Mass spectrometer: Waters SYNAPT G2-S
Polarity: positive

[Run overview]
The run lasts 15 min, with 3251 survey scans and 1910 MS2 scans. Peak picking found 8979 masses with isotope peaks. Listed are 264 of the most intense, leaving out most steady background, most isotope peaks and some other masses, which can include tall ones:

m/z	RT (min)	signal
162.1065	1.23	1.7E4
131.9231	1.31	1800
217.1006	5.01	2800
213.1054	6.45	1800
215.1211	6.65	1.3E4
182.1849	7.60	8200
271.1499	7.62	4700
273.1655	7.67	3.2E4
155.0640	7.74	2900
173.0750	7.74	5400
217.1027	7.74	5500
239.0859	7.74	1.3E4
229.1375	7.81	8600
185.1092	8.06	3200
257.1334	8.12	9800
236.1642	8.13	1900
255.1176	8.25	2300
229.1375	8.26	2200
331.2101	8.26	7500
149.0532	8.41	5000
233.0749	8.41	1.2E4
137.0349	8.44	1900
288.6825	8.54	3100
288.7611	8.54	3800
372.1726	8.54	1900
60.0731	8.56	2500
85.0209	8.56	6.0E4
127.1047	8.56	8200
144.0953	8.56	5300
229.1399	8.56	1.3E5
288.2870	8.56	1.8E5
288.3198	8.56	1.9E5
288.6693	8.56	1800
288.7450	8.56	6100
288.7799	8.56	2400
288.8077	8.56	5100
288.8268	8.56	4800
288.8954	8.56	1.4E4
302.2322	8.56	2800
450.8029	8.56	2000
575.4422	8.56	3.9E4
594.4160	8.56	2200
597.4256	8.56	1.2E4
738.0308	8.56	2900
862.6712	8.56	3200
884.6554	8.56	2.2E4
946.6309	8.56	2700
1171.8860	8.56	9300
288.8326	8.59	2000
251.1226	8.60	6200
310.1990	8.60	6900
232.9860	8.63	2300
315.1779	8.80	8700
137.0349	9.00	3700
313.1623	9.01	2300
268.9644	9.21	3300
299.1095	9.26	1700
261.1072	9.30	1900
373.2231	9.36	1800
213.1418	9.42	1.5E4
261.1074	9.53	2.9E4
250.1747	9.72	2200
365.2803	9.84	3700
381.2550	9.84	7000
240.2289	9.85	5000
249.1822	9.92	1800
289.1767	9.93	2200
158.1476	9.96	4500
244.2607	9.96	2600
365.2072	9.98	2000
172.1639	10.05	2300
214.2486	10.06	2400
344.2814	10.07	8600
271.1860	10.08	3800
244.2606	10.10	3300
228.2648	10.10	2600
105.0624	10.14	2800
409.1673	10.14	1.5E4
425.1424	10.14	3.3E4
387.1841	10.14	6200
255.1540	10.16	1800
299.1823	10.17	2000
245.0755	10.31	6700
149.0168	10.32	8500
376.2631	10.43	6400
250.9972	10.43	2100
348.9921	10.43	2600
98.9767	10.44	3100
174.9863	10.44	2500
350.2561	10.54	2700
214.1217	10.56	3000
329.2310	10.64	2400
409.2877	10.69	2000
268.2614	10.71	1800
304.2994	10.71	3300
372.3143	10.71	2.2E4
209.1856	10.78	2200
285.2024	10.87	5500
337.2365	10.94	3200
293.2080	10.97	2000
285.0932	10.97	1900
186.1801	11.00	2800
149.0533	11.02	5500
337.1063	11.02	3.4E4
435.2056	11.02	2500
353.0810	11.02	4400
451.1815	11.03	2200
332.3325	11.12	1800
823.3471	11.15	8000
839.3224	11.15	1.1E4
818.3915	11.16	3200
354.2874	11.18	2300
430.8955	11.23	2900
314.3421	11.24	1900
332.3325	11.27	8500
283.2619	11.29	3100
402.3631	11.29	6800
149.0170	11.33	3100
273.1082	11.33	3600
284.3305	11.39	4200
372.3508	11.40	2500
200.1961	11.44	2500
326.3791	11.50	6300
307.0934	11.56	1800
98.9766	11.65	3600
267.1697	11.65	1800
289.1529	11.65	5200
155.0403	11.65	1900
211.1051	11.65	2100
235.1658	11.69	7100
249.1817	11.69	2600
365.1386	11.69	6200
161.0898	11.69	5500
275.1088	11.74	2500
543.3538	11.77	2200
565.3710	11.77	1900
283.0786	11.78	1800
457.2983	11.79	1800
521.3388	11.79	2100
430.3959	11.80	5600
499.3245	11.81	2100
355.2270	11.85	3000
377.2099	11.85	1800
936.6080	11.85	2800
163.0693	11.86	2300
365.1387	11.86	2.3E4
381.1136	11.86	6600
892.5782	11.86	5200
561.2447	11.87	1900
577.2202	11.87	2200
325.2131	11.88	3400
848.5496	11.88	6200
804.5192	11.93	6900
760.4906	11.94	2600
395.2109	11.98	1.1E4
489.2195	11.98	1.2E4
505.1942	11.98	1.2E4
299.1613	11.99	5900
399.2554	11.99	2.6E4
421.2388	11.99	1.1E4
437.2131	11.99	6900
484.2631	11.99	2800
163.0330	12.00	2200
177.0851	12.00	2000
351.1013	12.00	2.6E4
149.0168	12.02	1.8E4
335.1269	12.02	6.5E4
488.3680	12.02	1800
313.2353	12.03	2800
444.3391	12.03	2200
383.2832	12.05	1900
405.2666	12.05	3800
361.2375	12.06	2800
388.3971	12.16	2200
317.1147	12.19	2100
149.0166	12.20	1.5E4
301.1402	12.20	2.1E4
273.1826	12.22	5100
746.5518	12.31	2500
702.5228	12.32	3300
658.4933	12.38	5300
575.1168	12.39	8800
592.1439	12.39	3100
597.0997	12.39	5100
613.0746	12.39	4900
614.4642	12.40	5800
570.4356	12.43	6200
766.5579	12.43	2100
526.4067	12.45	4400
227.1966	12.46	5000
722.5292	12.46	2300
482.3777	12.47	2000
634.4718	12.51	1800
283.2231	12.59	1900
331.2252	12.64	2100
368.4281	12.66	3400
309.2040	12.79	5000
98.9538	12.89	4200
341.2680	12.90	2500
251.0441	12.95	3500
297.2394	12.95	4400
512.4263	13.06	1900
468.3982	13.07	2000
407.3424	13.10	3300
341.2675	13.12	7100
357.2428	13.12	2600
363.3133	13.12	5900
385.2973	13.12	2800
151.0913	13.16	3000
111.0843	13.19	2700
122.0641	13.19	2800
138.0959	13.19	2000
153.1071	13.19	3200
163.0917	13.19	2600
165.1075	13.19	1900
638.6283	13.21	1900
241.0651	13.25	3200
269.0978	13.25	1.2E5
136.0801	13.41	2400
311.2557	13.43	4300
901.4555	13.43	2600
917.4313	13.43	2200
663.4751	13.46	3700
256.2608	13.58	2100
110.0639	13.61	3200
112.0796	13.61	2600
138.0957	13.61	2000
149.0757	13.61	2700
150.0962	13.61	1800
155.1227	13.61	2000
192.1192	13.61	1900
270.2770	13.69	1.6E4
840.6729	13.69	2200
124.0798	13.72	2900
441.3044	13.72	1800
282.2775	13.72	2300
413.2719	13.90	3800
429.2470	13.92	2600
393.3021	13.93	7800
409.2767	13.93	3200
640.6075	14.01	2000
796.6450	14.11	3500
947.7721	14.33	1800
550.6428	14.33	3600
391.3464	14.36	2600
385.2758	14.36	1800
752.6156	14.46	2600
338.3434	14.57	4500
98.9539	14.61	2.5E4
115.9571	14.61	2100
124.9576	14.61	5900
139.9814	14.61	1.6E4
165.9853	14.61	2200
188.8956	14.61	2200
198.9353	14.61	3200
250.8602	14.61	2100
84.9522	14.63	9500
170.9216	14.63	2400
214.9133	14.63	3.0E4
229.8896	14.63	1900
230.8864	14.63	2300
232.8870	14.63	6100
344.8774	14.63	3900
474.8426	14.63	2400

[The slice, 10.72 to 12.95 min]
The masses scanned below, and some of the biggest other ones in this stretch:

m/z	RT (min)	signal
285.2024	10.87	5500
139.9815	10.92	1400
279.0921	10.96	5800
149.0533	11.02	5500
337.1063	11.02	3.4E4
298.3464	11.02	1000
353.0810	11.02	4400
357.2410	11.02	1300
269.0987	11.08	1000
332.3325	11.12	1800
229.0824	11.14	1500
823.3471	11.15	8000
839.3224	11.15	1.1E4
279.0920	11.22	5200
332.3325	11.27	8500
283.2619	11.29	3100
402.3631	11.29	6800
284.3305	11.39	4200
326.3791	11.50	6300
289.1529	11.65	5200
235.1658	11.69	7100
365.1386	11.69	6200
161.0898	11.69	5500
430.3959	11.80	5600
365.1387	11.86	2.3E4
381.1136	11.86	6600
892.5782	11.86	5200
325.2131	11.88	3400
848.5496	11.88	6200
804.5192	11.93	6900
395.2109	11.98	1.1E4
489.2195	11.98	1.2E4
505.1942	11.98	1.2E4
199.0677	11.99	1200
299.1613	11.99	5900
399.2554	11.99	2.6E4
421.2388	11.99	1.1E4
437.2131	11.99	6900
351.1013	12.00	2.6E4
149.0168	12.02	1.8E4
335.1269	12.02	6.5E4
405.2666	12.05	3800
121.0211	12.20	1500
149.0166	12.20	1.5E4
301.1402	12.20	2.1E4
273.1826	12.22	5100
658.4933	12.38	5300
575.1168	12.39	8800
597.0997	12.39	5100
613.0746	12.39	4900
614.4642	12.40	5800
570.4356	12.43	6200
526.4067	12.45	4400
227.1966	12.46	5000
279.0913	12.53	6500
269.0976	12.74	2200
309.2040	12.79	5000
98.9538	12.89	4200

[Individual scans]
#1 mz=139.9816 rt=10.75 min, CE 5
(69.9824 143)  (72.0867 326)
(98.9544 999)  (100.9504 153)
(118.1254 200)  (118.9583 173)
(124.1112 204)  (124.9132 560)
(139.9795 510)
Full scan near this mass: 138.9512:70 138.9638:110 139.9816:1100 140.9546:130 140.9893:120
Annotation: Likely inorganic or metal-containing ion. This scan alone may not settle the call.

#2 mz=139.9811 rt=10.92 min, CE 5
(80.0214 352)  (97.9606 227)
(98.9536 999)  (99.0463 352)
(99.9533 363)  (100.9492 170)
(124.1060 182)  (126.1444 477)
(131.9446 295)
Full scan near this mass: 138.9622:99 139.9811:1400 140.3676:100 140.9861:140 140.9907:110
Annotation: Likely inorganic or metal-containing ion. This scan alone may not settle the call.

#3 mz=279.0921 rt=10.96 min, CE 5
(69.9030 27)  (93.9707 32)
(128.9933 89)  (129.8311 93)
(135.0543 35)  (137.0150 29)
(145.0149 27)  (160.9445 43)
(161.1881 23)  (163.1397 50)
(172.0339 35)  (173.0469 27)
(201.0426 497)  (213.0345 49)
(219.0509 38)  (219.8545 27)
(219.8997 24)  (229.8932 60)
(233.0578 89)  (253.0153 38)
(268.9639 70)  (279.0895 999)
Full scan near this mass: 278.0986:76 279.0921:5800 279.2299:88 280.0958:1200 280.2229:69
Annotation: Ion formula C18H16OP+; adduct and structure open. This scan alone may not settle the call.

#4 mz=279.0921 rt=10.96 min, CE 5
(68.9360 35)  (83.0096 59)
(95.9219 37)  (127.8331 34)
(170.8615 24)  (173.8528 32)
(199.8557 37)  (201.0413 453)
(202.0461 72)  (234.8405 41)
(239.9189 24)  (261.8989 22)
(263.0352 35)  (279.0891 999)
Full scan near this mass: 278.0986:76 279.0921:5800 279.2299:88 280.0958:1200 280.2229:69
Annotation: [M+H]+ of C18H15OP; best candidate, uncertain: Triphenylphosphine oxide, O=P(c1ccccc1)(c1ccccc1)c1ccccc1.

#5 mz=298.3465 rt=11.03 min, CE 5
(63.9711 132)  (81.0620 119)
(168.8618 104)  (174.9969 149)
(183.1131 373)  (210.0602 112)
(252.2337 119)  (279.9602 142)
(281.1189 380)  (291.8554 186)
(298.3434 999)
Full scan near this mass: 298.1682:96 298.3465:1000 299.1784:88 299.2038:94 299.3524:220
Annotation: Tentative composition C20H44N+. Much of the strong signal is not assigned to this ion.

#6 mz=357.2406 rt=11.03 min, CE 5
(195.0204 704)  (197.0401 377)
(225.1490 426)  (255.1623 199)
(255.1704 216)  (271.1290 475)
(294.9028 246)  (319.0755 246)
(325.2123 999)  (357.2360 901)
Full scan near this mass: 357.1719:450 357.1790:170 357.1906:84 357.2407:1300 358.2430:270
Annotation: Precursor loses CH4O to 325.2123. Formula candidates: C23H33O3+, score 0.67. Assuming C23H33O3+: assigned ions: 325.2123 C22H29O2+, 271.1290 C17H19O3+, 255.1704 C18H23O+, 225.1490 C13H21O3+.

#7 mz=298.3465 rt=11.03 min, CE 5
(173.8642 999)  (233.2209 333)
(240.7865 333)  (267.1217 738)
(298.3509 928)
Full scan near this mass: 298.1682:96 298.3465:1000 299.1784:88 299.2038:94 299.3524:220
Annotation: Tentative composition C20H44N+.

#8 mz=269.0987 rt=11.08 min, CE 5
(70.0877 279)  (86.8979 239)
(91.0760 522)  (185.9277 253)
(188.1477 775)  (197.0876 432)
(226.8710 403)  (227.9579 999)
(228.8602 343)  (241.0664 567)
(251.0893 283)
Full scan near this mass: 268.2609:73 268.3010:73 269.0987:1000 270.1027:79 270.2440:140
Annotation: Precursor loses H2O to 251.0893, C2H4 to 241.0664.

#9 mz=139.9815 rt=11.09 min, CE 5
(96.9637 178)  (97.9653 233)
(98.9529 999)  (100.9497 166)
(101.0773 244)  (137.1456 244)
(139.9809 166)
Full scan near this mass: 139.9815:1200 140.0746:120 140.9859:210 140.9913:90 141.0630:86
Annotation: Likely inorganic or metal-containing ion. This scan alone may not settle the call.

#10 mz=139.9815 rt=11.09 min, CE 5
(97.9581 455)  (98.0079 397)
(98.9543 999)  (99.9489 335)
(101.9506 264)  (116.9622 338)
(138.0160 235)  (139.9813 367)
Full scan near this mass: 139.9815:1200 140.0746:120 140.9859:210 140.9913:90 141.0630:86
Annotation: Likely inorganic or metal-containing ion. This scan alone may not settle the call.

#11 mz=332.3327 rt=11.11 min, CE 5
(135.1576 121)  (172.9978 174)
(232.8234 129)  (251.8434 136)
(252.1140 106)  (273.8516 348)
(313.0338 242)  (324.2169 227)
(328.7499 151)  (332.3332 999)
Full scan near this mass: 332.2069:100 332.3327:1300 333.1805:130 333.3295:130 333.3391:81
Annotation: Ion formula C23H42N+; adduct and structure open. This scan alone may not settle the call. Much of the strong signal is not assigned to this ion.

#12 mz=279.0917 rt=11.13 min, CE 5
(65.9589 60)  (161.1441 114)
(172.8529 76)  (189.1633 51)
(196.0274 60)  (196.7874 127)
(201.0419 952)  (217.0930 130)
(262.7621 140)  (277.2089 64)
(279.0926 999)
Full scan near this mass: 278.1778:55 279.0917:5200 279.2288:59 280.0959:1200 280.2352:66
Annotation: Ion formula C18H16OP+; adduct and structure open. This scan alone may not settle the call. Much of the strong signal is not assigned to this ion.

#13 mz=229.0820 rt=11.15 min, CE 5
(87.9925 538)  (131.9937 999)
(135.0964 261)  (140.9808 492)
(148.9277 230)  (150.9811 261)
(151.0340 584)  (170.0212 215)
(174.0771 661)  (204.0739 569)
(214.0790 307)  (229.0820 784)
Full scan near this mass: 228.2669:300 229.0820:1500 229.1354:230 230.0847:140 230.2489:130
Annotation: Precursor loses C6H6 to 151.0340. Formula candidates: C9H13N2O5+, score 0.88. If right, neutral C9H12N2O5, [M+H]+. Assuming C9H13N2O5+: peaks explained: 174.0771 C7H12NO4+, 151.0340 C3H7N2O5+, 131.9937 C3H2NO5+.

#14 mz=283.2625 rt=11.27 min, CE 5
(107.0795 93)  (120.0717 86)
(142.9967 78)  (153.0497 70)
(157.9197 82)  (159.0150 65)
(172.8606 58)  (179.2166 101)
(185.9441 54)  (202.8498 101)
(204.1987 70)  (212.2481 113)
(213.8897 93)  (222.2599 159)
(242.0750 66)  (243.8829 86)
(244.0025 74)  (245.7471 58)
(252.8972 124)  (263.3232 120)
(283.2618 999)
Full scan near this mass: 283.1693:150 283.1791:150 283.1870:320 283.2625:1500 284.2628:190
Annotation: Tentative composition C18H35O2+. Possibly formed in the source.

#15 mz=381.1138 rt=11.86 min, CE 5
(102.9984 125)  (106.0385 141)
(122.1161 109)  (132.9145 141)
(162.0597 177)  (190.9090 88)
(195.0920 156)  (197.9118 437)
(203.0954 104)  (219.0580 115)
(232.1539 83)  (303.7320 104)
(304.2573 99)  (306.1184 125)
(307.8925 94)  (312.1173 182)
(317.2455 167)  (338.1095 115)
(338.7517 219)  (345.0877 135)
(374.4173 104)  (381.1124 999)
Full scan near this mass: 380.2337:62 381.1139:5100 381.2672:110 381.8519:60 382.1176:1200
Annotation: Precursor loses HNCO to 338.1095, C6H10O5 to 219.0580.

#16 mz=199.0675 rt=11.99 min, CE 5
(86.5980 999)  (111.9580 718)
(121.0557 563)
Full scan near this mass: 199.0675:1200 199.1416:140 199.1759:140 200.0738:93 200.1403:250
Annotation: Tentative composition C13H12P+. Possibly formed in the source. Much of the strong signal is not assigned to this ion.

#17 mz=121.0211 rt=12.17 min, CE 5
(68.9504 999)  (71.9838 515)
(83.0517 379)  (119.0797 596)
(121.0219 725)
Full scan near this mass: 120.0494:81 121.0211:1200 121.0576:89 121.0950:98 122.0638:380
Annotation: Tentative composition C7H6P+. Possibly formed in the source. Much of the strong signal is not assigned to this ion.

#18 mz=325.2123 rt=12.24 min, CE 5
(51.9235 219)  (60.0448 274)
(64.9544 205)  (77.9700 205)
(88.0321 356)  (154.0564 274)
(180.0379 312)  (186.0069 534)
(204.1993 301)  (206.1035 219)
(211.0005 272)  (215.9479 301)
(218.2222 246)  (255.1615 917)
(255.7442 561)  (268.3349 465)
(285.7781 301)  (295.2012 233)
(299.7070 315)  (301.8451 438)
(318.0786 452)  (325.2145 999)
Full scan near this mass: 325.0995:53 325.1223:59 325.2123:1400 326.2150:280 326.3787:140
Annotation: Precursor loses CH2O to 295.2012.

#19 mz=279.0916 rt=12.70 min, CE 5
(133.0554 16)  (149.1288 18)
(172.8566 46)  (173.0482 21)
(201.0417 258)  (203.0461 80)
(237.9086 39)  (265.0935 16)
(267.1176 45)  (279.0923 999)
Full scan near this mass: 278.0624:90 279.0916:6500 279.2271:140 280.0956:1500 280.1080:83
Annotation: Tentative composition C18H16OP+.

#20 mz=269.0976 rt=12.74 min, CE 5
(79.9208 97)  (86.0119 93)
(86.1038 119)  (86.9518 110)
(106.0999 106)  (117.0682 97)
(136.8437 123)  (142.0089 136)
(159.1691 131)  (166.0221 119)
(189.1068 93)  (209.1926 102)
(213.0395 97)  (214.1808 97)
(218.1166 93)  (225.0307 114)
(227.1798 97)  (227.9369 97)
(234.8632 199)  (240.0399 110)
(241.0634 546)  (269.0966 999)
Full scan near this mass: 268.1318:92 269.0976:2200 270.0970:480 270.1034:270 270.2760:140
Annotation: Tentative composition C17H17OS+. This scan alone may not settle the call. Much of the strong signal is not assigned to this ion.

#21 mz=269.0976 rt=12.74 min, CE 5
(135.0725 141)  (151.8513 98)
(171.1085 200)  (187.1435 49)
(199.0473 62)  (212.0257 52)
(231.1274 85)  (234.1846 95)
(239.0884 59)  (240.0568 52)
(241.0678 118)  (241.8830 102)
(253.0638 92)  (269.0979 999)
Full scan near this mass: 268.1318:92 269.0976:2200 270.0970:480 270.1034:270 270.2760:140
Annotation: Tentative composition C17H17OS+. This scan alone may not settle the call.

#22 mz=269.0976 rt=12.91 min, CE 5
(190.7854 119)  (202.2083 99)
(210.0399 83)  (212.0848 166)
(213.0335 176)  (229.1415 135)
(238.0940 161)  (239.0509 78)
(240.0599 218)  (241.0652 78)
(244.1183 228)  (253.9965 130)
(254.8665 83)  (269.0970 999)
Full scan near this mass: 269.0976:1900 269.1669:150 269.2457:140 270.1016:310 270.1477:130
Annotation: Tentative composition C17H17OS+. This scan alone may not settle the call.

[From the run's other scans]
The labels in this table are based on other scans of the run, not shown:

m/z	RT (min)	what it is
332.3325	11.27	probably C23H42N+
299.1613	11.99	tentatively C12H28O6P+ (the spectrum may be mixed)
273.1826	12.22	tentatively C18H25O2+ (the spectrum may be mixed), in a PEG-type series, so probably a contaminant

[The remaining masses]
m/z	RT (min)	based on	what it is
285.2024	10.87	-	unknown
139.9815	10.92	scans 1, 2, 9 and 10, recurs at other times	probably an inorganic or metal-containing ion (perhaps background, or a peak's tail)
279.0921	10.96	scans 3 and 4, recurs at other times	tentatively Triphenylphosphine oxide, C18H15OP [M+H]+, usually a lab contaminant (perhaps background, or a peak's tail)
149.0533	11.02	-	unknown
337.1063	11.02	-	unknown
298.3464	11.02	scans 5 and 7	tentatively C20H44N+ (the spectrum may be mixed)
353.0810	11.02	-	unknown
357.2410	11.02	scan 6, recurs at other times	unknown (perhaps background, or a peak's tail)
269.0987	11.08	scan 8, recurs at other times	unknown (perhaps background, or a peak's tail)
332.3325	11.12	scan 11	probably C23H42N+ (the spectrum may be mixed)
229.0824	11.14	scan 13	unknown
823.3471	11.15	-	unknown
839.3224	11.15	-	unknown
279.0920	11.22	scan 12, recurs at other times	probably C18H16OP+ (the spectrum may be mixed) (perhaps background, or a peak's tail)
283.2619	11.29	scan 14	tentatively C18H35O2+
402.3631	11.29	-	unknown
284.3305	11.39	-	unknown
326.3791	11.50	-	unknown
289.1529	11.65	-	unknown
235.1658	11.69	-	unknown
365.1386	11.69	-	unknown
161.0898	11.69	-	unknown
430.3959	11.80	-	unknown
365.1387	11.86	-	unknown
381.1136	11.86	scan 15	unknown
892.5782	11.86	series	probably an ethoxylated polymer, in a series with steps of C2H4O
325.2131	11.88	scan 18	unknown
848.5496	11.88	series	probably an ethoxylated polymer, in a series with steps of C2H4O
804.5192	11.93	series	probably an ethoxylated polymer, in a series with steps of C2H4O
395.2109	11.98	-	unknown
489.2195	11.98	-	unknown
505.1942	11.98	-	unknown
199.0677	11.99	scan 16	tentatively C13H12P+ (the spectrum may be mixed)
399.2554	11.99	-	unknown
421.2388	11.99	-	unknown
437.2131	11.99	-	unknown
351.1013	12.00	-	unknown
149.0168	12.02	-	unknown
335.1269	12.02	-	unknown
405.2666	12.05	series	probably an ethoxylated polymer, in a series with steps of C2H4O
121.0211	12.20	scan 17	tentatively C7H6P+ (the spectrum may be mixed)
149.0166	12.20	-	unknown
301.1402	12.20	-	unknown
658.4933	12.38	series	probably an ethoxylated polymer, in a series with steps of C2H4O
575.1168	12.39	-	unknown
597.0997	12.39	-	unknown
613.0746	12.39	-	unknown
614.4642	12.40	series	probably an ethoxylated polymer, in a series with steps of C2H4O
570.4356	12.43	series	probably an ethoxylated polymer, in a series with steps of C2H4O
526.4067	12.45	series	probably an ethoxylated polymer, in a series with steps of C2H4O
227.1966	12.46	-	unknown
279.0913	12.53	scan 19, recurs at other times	tentatively C18H16OP+ (perhaps background, or a peak's tail)
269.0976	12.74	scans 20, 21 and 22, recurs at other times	tentatively C17H17OS+ (the spectrum may be mixed) (perhaps background, or a peak's tail)
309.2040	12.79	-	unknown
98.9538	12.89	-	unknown